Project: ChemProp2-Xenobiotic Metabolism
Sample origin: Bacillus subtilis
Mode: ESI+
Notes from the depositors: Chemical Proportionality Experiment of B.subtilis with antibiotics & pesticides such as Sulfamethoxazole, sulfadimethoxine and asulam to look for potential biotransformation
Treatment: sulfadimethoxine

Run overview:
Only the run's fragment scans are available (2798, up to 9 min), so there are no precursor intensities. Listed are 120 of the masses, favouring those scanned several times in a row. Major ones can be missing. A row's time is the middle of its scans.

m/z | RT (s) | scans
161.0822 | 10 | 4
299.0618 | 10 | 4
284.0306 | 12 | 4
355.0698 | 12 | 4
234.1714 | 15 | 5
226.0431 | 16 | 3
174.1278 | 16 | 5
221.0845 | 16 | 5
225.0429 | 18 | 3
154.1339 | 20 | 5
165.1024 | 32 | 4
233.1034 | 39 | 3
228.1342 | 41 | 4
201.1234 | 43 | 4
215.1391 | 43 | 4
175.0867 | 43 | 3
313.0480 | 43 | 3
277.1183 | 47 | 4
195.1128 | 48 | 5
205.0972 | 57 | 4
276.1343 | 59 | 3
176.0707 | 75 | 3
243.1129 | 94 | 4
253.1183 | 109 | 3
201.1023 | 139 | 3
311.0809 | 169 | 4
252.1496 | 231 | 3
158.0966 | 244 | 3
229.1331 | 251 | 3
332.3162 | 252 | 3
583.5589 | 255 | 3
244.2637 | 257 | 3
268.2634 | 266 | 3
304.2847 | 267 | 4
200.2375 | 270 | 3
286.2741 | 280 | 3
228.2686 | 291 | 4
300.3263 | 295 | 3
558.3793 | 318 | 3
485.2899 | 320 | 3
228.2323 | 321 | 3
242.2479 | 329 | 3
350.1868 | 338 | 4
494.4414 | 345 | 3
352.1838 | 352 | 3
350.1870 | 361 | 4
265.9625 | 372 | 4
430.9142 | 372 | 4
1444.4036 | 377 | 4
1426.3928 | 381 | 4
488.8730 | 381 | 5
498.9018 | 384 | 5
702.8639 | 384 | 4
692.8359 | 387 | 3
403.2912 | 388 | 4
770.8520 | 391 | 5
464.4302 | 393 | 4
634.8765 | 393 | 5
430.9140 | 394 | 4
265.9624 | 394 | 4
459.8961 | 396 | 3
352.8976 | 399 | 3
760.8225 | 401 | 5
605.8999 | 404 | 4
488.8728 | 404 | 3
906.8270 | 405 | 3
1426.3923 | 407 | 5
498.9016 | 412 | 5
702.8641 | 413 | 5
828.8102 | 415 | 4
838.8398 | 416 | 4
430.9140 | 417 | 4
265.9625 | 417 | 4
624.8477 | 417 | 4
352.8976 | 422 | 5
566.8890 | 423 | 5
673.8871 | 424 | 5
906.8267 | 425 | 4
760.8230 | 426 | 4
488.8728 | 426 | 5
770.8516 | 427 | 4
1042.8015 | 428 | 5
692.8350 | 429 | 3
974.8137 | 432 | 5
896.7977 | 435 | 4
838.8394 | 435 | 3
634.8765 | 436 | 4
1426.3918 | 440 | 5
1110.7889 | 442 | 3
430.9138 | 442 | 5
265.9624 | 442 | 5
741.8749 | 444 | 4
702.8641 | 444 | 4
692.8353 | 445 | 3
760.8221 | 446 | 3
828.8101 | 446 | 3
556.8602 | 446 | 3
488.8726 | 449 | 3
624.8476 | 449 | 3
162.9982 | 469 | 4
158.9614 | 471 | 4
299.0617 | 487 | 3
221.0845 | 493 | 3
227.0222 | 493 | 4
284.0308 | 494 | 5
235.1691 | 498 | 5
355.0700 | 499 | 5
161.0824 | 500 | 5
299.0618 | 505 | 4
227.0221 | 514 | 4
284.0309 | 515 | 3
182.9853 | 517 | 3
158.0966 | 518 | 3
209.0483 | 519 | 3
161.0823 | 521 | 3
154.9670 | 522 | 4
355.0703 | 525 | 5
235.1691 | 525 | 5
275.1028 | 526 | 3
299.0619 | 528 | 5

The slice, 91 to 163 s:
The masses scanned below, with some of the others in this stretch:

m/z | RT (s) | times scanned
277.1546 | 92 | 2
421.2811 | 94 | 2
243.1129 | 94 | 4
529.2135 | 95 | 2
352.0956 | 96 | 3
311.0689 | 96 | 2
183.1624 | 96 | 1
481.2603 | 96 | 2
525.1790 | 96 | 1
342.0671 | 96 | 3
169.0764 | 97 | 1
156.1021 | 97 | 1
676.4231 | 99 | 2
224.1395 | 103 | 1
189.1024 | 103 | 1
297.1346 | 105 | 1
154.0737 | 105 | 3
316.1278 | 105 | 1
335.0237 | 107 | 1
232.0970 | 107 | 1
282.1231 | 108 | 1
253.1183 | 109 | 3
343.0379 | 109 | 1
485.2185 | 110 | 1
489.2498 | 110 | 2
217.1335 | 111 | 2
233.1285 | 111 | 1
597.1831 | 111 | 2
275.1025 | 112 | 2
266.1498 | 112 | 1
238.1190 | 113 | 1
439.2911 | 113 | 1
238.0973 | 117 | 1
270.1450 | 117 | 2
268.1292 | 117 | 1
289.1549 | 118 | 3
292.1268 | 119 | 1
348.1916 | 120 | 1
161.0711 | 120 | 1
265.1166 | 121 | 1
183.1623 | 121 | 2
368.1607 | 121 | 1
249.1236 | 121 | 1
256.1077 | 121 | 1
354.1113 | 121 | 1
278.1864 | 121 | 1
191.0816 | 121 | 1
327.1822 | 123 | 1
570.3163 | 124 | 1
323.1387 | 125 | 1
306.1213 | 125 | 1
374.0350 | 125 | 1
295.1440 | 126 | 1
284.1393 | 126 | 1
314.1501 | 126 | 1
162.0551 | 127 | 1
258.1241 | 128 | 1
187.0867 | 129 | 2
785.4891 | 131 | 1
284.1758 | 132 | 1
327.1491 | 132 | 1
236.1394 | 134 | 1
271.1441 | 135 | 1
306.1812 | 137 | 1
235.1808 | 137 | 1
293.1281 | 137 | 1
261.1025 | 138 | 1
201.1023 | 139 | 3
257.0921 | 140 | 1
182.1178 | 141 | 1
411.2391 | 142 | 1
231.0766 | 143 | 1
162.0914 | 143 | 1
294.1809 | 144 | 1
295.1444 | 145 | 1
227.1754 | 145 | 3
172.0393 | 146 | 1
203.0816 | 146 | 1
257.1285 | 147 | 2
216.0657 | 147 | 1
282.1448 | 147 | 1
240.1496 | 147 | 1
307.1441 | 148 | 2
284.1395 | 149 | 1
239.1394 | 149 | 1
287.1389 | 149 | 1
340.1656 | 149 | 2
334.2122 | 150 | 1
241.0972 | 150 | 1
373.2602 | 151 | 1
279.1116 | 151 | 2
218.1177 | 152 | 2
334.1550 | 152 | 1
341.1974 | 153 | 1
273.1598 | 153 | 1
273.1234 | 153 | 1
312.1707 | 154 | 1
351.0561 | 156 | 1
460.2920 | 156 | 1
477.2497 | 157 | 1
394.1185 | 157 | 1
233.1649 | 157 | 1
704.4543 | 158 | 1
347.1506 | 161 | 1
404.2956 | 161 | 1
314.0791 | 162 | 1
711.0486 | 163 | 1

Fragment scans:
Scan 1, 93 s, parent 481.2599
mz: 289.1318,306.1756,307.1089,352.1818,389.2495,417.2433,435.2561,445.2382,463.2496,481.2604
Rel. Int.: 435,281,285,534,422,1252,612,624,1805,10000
Losses from the precursor: H2O to 463.2496, CH2O2 to 435.2561. Formula: undetermined. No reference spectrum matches.

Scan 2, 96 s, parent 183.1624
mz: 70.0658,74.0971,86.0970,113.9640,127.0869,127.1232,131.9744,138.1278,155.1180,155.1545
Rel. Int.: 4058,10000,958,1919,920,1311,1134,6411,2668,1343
Low-mass fragments fit 155.1545 C9H19N2+, 138.1278 C9H16N+, 127.1232 C7H15N2+, 86.0970 C5H12N+. Formula: undetermined. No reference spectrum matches.

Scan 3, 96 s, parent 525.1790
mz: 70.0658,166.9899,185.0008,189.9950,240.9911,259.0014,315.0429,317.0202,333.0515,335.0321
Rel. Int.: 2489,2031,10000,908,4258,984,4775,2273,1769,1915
Formula C23H26F2N4O8 ([M+H]+), rings plus double bonds: 12. No structure assigned.
Peak assignments:
  333.0515 = C15H10FN2O6+
  315.0429 = C12H9F2N2O6+
  259.0014 = C5H5F2N2O8+
  240.9911 = C5H3F2N2O7+
  189.9950 = C6H2F2NO4+
  185.0008 = C3H3F2N2O5+
  70.0658 = C4H8N+

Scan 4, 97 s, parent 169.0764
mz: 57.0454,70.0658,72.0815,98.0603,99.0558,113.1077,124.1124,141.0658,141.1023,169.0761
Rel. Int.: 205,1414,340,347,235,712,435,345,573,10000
Best ion formula, uncertain: C11H9N2+. This spectrum alone may not be enough to confirm it.

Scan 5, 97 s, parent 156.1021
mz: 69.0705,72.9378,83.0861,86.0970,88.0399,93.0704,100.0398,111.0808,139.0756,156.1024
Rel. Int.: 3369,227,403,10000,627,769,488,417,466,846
C8H14NO2+; most likely C8H13NO2 as [M+H]+. No structure assigned.
Peak assignments:
  156.1024 = C8H14NO2+ (precursor)
  139.0756 = C8H11O2+ (loss of NH3)
  111.0808 = C7H11O+ (loss of CH3NO)
  100.0398 = C4H6NO2+ (loss of C4H8)
  93.0704 = C7H9+ (loss of CH5NO2)
  88.0399 = C3H6NO2+ (loss of C5H8)
  86.0970 = C5H12N+ (loss of C3H2O2)
  83.0861 = C6H11+ (loss of C2H3NO2)
  69.0705 = C5H9+ (loss of C3H5NO2)
Ranked candidates for C8H13NO2 [M+H]+:
  2-butan-2-yl-3-hydroxy-1,2-dihydropyrrol-5-one, CCC(C)C1NC(=O)C=C1O: 8%
  3-hydroxy-2-(2-methylpropyl)-1,2-dihydropyrrol-5-one, CC(C)CC1NC(=O)C=C1O: 5%
  other: 87%

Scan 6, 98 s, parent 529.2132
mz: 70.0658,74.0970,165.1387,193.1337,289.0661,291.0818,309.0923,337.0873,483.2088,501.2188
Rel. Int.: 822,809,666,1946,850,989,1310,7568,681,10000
Losses from the precursor: CO to 501.2188. Low-mass fragments fit 165.1387 C10H17N2+, 74.0970 C4H12N+. Formula candidates: C25H38ClN2O6S+ 0.10. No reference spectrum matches.

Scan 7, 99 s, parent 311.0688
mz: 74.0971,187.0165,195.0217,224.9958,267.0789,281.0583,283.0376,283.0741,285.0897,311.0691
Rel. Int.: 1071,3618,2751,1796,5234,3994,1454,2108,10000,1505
Reads as iron adduct ion (FeC12H19N2O4+).

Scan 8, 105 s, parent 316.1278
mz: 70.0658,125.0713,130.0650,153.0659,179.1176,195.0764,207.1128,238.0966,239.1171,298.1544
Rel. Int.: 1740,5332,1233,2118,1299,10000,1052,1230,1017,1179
C16H18N3O4+; most likely C16H17N3O4 as [M+H]+. No structure assigned.
Peak assignments:
  207.1128 = C11H15N2O2+
  195.0764 = C9H11N2O3+
  179.1176 = C10H15N2O+
  153.0659 = C7H9N2O2+
  130.0650 = C9H8N+
  125.0713 = C6H9N2O+
  70.0658 = C4H8N+
Ranked candidates for C16H17N3O4 [M+H]+:
  Asperochramide D, O=C1NC(CC2(O)C(=O)Nc3ccccc32)C(=O)N2CCCC12: 9%
  Maremycin D2, C=C1NC(=O)C(C(C)C2(O)C(=O)N(C)c3ccccc32)NC1=O: 3%
  other: 88%

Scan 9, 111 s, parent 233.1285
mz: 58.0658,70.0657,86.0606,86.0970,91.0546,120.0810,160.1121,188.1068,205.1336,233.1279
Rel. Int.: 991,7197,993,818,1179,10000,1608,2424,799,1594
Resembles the [M+H-H2O]+ spectrum of Prolylyphenylalanine (O=C(O)C(Cc1ccccc1)N=C(O)C1CCCN1, m/z 245.1285); the precursor differs by -C. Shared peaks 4, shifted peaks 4. Ion formula C13H17N2O2+. The scaffold is a hypothesis.
Peak assignments:
  233.1279 = C13H17N2O2+ (precursor)
  205.1336 = C12H17N2O+ (loss of CO)
  160.1121 = C11H14N+ (loss of C2H3NO2)
  120.0810 = C8H10N+
  86.0970 = C5H12N+
  86.0606 = C4H8NO+
  70.0657 = C4H8N+
  58.0658 = C3H8N+

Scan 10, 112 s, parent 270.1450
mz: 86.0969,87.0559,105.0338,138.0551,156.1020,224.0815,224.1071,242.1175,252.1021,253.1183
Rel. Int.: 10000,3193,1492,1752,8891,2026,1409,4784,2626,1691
Best ion formula, uncertain: C12H20N3O4+.
Peak assignments:
  253.1183 = C12H17N2O4+ (loss of NH3)
  156.1020 = C8H14NO2+
  138.0551 = C7H8NO2+
  105.0338 = C7H5O+
  87.0559 = C3H7N2O+
  86.0969 = C5H12N+

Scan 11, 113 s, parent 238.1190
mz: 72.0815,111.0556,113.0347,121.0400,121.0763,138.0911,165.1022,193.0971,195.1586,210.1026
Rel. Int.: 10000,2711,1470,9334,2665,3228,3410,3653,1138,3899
C11H16N3O3+; most likely C11H15N3O3 as [M+H]+. No structure assigned.
Peak assignments:
  193.0971 = C10H13N2O2+ (loss of CH3NO)
  165.1022 = C9H13N2O+ (loss of C2H3NO2)
  138.0911 = C8H12NO+
  121.0763 = C7H9N2+
  121.0400 = C6H5N2O+
  113.0347 = C4H5N2O2+
  111.0556 = C5H7N2O+
  72.0815 = C4H10N+

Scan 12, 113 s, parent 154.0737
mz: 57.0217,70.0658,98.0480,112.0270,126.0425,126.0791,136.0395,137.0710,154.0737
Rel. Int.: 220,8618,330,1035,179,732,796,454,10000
Losses from the precursor: C3H6 to 112.0270. Low-mass fragments fit 137.0710 C7H9N2O+. Formula: undetermined. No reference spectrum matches.

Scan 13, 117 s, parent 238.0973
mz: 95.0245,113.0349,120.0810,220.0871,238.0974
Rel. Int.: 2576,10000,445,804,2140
C14H12N3O+; most likely C14H11N3O as [M+H]+. No structure assigned. Much of the strong signal is not assigned to this ion.

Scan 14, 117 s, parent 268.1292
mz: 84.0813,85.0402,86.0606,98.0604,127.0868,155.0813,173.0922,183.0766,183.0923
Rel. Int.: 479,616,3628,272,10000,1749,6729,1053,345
Best ion formula, uncertain: C12H18N3O4+.
Peak assignments:
  183.0766 = C8H11N2O3+ (loss of C4H7NO)
  173.0922 = C7H13N2O3+ (loss of C5H5NO)
  155.0813 = C7H11N2O2+
  127.0868 = C6H11N2O+
  86.0606 = C4H8NO+
  85.0402 = C3H5N2O+
  84.0813 = C5H10N+
Ranked candidates for C12H17N3O4 [M+H]+:
  CCCC1NC(=O)N(CC(=O)N2CCCC2=O)C1=O (in silico): 16%
  other: 84%

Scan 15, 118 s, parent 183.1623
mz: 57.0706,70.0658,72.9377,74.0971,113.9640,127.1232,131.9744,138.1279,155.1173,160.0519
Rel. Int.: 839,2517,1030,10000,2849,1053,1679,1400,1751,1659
Low-mass fragments fit 138.1279 C9H16N+, 127.1232 C7H15N2+. Formula: undetermined. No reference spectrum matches.

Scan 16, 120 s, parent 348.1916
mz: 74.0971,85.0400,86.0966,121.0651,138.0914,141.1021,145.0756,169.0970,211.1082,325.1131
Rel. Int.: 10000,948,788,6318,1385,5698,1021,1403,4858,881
Low-mass fragments fit 169.0970 C8H13N2O2+, 141.1021 C7H13N2O+, 138.0914 C8H12NO+, 121.0651 C8H9O+, 86.0966 C5H12N+, 85.0400 C3H5N2O+. Formula: undetermined. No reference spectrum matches.

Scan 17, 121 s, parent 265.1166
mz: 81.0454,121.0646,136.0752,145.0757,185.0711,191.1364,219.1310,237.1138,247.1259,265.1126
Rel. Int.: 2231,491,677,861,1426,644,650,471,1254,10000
Losses from the precursor: C5H7NO3 to 136.0752. Low-mass fragments fit 121.0646 C8H9O+. Formula: undetermined. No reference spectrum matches.

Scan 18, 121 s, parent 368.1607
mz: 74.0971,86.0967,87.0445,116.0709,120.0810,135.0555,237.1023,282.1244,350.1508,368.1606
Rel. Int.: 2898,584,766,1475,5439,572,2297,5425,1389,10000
Best ion formula, uncertain: C20H22N3O4+. This spectrum alone may not be enough to confirm it.
Peak assignments:
  368.1606 = C20H22N3O4+ (precursor)
  350.1508 = C20H20N3O3+ (loss of H2O)
  282.1244 = C16H16N3O2+ (loss of C4H6O2)
  237.1023 = C15H13N2O+
  135.0555 = C7H7N2O+
  120.0810 = C8H10N+
  116.0709 = C5H10NO2+
  87.0445 = C4H7O2+
  86.0967 = C5H12N+
  74.0971 = C4H12N+
Ranked candidates for C20H21N3O4 [M+H]+:
  Tryptophyltyrosine, NC(Cc1c[nH]c2ccccc12)C(=O)NC(Cc1ccc(O)cc1)C(=O)O: 32%
  other: 68%

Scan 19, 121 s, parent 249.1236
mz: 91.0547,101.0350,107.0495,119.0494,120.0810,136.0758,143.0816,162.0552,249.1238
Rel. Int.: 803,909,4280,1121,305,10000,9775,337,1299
[M+H]+ of C13H16N2O3; best candidate, uncertain: 5-[(4-hydroxyphenyl)methyl]-3-propylimidazolidine-2,4-dione, CCCN1C(=O)NC(Cc2ccc(O)cc2)C1=O.
Peak assignments:
  249.1238 = C13H17N2O3+ (precursor)
  143.0816 = C6H11N2O2+
  136.0758 = C8H10NO+
  119.0494 = C8H7O+
  107.0495 = C7H7O+
  101.0350 = C3H5N2O2+
  91.0547 = C7H7+
Ranked candidates for C13H16N2O3 [M+H]+:
  5-[(4-hydroxyphenyl)methyl]-3-propylimidazolidine-2,4-dione, CCCN1C(=O)NC(Cc2ccc(O)cc2)C1=O: 68%
  other: 32%

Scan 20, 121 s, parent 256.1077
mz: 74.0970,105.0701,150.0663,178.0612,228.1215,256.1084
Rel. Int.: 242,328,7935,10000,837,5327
C14H14N3O2+; most likely C14H13N3O2 as [M+H]+. No structure assigned. A better scan would help confirm this.
Peak assignments:
  256.1084 = C14H14N3O2+ (precursor)
  178.0612 = C8H8N3O2+ (loss of C6H6)
  150.0663 = C7H8N3O+

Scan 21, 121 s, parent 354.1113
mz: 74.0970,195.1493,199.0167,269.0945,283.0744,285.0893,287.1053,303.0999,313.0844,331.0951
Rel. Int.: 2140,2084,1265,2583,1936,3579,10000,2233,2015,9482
Low-mass fragments fit 74.0970 C4H12N+. Formula: undetermined. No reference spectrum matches.

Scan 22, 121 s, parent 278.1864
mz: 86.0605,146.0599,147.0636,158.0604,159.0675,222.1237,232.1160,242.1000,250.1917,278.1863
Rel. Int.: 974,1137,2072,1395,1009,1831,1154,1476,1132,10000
Losses from the precursor: CO to 250.1917, C4H8 to 222.1237. Low-mass fragments fit 146.0599 C9H8NO+, 86.0605 C4H8NO+. Formula: undetermined. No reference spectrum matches.

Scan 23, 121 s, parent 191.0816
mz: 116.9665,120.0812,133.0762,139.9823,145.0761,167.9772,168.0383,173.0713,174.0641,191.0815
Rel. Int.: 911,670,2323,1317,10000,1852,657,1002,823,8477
C10H11N2O2+; most likely C10H10N2O2 as [M+H]+. No structure assigned.
Peak assignments:
  191.0815 = C10H11N2O2+ (precursor)
  173.0713 = C10H9N2O+ (loss of H2O)
  145.0761 = C9H9N2+ (loss of CH2O2)
  133.0762 = C8H9N2+ (loss of C2H2O2)
  120.0812 = C8H10N+ (loss of C2HNO2)
Ranked candidates for C10H10N2O2 [M+H]+:
  2-hydroxy-N-(1H-indol-3-yl)acetamide, O=C(CO)Nc1c[nH]c2ccccc12: 40%
  2-hydroxy-N-(1H-indol-2-yl)acetamide, O=C(CO)Nc1cc2ccccc2[nH]1: 9%
  other: 51%

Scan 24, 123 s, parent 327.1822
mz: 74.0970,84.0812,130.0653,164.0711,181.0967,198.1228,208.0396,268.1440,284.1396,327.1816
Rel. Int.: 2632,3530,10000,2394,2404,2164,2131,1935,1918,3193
Best ion formula, uncertain: C18H23N4O2+. A better scan would help confirm this.
Peak assignments:
  327.1816 = C18H23N4O2+ (precursor)
  284.1396 = C16H18N3O2+ (loss of C2H5N)
  268.1440 = C16H18N3O+ (loss of C2H5NO)
  181.0967 = C9H13N2O2+
  164.0711 = C9H10NO2+
  130.0653 = C9H8N+
  84.0812 = C5H10N+
  74.0970 = C4H12N+

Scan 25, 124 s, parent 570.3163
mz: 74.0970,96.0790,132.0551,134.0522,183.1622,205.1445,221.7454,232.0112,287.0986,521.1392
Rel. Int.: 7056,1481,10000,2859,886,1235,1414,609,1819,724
Formula candidates: C27H50NNaO8P+ 0.64. If right, neutral C27H50NO8P, [M+Na]+. If C27H50NNaO8P+: assigned product ions: 205.1445 C10H21O4+, 96.0790 C4H11NNa+, 74.0970 C4H12N+. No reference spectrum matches.

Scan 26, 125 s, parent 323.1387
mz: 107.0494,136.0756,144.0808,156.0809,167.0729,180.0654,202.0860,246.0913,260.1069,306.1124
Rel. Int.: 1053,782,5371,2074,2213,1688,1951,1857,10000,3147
C19H19N2O3+; most likely C19H18N2O3 as [M+H]+. No structure assigned.
Peak assignments:
  306.1124 = C19H16NO3+ (loss of NH3)
  260.1069 = C18H14NO+ (loss of CH5NO2)
  246.0913 = C17H12NO+ (loss of C2H7NO2)
  202.0860 = C12H12NO2+
  180.0654 = C9H10NO3+
  167.0729 = C12H9N+•
  156.0809 = C11H10N+
  144.0808 = C10H10N+
  136.0756 = C8H10NO+
  107.0494 = C7H7O+

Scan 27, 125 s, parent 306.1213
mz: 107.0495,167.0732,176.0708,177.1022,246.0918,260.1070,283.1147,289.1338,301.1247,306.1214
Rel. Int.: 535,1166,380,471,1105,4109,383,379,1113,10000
Ion formula C16H17N3NaO2+; adduct and structure open. This ion alone may not settle the call.

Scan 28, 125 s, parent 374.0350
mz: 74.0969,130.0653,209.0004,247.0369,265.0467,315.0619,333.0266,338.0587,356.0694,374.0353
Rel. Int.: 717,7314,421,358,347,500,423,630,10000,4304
Low-mass fragments fit 130.0653 C9H8N+, 74.0969 C4H12N+. Possible markers: 130.0653 (indole methylene). Formula: undetermined. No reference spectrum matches.

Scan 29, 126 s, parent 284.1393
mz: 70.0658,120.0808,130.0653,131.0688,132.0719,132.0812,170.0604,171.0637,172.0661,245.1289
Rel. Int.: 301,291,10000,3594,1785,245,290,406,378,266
Formula C16H17N3O2, ion [M+H]+. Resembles cyclo(L-Trp-L-Pro) (O=C1NC(Cc2c[nH]c3ccccc23)C(=O)N2CCCC12) but not peak for peak; possibly an isomer. (Organic acids and derivatives > Carboxylic acids and derivatives).
Peak assignments:
  170.0604 = C11H8NO+
  132.0812 = C9H10N+
  130.0653 = C9H8N+

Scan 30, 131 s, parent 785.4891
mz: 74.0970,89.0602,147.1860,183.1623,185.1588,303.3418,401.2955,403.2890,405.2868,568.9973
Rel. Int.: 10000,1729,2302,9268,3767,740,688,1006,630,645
Low-mass fragments fit 89.0602 C4H9O2+, 74.0970 C4H12N+. Possible markers: 89.0602 (polyethylene glycol unit). Formula: undetermined. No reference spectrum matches.

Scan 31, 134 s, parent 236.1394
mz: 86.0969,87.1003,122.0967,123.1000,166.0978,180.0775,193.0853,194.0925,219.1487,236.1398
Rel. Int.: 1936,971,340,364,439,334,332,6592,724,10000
Ion formula C12H18N3O2+; adduct and structure open.
Peak assignments:
  236.1398 = C12H18N3O2+ (precursor)
  194.0925 = C9H12N3O2+ (loss of C3H6)
  180.0775 = C8H10N3O2+ (loss of C4H8)
  166.0978 = C8H12N3O+ (loss of C4H6O)
  122.0967 = C8H12N+
  86.0969 = C5H12N+

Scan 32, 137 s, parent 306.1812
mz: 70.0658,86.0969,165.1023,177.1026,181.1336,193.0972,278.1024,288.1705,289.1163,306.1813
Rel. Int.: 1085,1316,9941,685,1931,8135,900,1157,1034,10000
Best ion formula, uncertain: C16H24N3O3+.
Peak assignments:
  306.1813 = C16H24N3O3+ (precursor)
  288.1705 = C16H22N3O2+ (loss of H2O)
  193.0972 = C10H13N2O2+
  181.1336 = C10H17N2O+
  177.1026 = C10H13N2O+
  165.1023 = C9H13N2O+
  86.0969 = C5H12N+
  70.0658 = C4H8N+

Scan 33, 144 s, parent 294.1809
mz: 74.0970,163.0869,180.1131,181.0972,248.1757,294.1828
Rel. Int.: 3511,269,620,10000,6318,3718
C15H24N3O3+; most likely C15H23N3O3 as [M+H]+. No structure assigned. Class: Carboxylic acids and derivatives.
Peak assignments:
  294.1828 = C15H24N3O3+ (precursor)
  248.1757 = C14H22N3O+ (loss of CH2O2)
  181.0972 = C9H13N2O2+
  180.1131 = C9H14N3O+
  74.0970 = C4H12N+

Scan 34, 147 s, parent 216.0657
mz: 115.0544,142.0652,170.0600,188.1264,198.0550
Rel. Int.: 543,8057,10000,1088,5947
C12H10NO3+; most likely C12H9NO3 as [M+H]+. No structure assigned.
Peak assignments:
  198.0550 = C12H8NO2+ (loss of H2O)
  170.0600 = C11H8NO+ (loss of CH2O2)
  142.0652 = C10H8N+ (loss of C2H2O3)
  115.0544 = C9H7+

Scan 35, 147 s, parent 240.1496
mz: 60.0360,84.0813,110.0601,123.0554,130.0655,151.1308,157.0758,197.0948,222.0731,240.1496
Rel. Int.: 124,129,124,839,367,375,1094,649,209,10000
Ion formula C15H18N3+; adduct and structure open.
Peak assignments:
  240.1496 = C15H18N3+ (precursor)
  197.0948 = C12H11N3+•
  157.0758 = C10H9N2+ (loss of C5H9N)
  130.0655 = C9H8N+
  84.0813 = C5H10N+
Ranked candidates for C15H17N3 [M+H]+:
  3-(2-butyl-1H-imidazol-5-yl)-1H-indole, CCCCc1ncc(-c2c[nH]c3ccccc23)[nH]1: 13%
  other: 87%

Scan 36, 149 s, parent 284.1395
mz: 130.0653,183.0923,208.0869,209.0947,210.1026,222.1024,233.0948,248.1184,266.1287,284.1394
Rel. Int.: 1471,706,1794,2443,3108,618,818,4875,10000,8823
C16H18N3O2+; most likely C16H17N3O2 as [M+H]+. No structure assigned.
Peak assignments:
  284.1394 = C16H18N3O2+ (precursor)
  266.1287 = C16H16N3O+ (loss of H2O)
  248.1184 = C16H14N3+ (loss of 2 H2O)
  222.1024 = C14H12N3+ (loss of C2H6O2)
  210.1026 = C13H12N3+ (loss of C3H6O2)
  209.0947 = C13H11N3+•
  208.0869 = C13H10N3+ (loss of C3H8O2)
  183.0923 = C12H11N2+
  130.0653 = C9H8N+

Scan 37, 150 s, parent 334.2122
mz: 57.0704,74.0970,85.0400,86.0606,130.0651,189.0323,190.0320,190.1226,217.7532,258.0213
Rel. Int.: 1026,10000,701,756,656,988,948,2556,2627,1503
Low-mass fragments fit 130.0651 C9H8N+, 86.0606 C4H8NO+, 85.0400 C3H5N2O+, 74.0970 C4H12N+, 57.0704 C4H9+. Formula candidates: C18H28N3O3+ 0.14. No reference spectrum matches.

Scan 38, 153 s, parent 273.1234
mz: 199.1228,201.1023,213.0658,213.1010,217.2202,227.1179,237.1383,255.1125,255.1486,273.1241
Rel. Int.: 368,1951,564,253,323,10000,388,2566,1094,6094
C15H17N2O3+; most likely C15H16N2O3 as [M+H]+. No structure assigned.
Peak assignments:
  273.1241 = C15H17N2O3+ (precursor)
  255.1125 = C15H15N2O2+ (loss of H2O)
  227.1179 = C14H15N2O+ (loss of CH2O2)
  213.0658 = C12H9N2O2+ (loss of C3H8O)
  201.1023 = C12H13N2O+ (loss of C3H4O2)

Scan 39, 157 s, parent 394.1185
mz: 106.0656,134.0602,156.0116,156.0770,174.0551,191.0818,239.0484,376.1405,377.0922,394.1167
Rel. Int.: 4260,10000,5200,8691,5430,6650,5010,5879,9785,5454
Losses from the precursor: NH3 to 377.0922. Low-mass fragments fit 156.0770 C6H10N3O2+, 106.0656 C7H8N+. Formula candidates: C16H20N5O5S+ 0.28. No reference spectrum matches.

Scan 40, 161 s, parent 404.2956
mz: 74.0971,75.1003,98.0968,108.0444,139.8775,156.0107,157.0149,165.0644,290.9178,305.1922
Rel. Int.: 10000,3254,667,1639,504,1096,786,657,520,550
Low-mass fragments fit 108.0444 C6H6NO+, 98.0968 C6H12N+, 74.0971 C4H12N+. Formula: undetermined. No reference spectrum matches.

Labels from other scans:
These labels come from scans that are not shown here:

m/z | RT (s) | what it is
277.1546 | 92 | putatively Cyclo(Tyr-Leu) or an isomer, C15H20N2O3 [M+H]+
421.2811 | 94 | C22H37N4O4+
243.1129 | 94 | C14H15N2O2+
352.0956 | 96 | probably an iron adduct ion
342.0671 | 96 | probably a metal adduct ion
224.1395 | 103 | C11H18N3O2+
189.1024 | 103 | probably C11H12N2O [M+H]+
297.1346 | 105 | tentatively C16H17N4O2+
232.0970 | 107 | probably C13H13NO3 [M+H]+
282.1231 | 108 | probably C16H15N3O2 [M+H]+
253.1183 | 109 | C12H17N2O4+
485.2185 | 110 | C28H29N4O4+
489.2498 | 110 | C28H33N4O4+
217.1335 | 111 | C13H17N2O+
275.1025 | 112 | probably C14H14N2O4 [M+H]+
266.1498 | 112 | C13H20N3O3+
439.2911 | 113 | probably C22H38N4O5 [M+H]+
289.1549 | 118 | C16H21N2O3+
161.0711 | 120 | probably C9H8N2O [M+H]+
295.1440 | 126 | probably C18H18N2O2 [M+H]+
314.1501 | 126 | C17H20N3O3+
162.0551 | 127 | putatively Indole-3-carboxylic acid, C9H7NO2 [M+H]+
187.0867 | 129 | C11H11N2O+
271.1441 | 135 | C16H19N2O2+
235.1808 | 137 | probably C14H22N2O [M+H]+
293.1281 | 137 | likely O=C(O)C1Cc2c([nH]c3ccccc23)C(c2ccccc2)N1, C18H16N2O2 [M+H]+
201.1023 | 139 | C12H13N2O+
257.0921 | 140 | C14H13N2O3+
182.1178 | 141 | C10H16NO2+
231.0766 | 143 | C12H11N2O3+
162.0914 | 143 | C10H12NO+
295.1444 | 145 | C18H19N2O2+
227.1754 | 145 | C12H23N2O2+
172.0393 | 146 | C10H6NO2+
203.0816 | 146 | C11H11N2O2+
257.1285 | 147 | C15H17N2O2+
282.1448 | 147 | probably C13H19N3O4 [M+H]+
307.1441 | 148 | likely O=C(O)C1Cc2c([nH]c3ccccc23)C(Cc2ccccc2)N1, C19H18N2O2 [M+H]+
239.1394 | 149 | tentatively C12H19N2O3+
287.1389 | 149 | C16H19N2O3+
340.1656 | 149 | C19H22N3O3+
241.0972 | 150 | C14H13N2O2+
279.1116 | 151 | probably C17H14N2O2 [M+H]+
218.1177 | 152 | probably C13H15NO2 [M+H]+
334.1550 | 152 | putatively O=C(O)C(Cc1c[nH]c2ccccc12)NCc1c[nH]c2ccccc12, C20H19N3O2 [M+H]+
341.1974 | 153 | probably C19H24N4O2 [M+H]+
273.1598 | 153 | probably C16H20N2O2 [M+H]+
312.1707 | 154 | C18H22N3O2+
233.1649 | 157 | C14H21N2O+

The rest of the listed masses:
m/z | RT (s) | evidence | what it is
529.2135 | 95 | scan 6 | unknown
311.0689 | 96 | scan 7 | probably an iron adduct ion
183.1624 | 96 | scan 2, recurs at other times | unknown (perhaps background, or a peak's tail)
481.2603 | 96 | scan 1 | unknown
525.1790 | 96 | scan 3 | probably C23H26F2N4O8 [M+H]+
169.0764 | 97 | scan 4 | tentatively C11H9N2+
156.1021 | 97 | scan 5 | probably C8H13NO2 [M+H]+
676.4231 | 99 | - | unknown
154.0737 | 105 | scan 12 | unknown
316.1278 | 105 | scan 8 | probably C16H17N3O4 [M+H]+
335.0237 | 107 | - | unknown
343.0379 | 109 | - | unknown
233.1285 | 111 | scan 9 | C13H17N2O2+
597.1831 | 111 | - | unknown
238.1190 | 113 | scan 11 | probably C11H15N3O3 [M+H]+
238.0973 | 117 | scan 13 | probably C14H11N3O [M+H]+ (the spectrum may be mixed)
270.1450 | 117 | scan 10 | tentatively C12H20N3O4+
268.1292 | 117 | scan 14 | tentatively C12H18N3O4+
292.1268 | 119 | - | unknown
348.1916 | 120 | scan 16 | unknown
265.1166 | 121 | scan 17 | unknown
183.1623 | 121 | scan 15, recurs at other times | unknown (perhaps background, or a peak's tail)
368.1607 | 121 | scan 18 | tentatively C20H22N3O4+
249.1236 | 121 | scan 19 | tentatively 5-[(4-hydroxyphenyl)methyl]-3-propylimidazolidine-2,4-dione, C13H16N2O3 [M+H]+
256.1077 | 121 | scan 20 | probably C14H13N3O2 [M+H]+
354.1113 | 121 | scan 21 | unknown
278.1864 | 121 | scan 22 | unknown
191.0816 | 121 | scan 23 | probably C10H10N2O2 [M+H]+
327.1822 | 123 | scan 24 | tentatively C18H23N4O2+
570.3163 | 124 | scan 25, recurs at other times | unknown (perhaps background, or a peak's tail)
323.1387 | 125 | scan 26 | probably C19H18N2O3 [M+H]+
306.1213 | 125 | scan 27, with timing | probably [M+Na]+ of the molecule that gives 284.1393 (tentatively cyclo(L-Trp-L-Pro) or an isomer)
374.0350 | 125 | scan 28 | unknown
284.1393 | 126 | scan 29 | tentatively cyclo(L-Trp-L-Pro) or an isomer, C16H17N3O2 [M+H]+
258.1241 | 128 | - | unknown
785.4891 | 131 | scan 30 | unknown
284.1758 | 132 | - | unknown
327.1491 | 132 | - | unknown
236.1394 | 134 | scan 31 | C12H18N3O2+
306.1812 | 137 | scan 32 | tentatively C16H24N3O3+
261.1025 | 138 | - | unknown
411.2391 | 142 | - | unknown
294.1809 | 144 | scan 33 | probably C15H23N3O3 [M+H]+
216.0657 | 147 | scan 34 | probably C12H9NO3 [M+H]+
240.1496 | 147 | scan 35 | C15H18N3+
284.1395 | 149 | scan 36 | probably C16H17N3O2 [M+H]+
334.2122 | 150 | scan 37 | unknown
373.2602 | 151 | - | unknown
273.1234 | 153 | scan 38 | probably C15H16N2O3 [M+H]+
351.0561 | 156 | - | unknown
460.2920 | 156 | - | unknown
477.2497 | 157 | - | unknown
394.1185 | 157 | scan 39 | unknown
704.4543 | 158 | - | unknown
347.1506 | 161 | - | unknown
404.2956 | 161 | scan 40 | unknown
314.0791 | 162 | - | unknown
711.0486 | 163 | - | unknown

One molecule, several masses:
- At 126 s, 2 masses probably come from one molecule, tentatively cyclo(L-Trp-L-Pro) or an isomer (C16H17N3O2): 284.1393 [M+H]+ and 306.1213 [M+Na]+.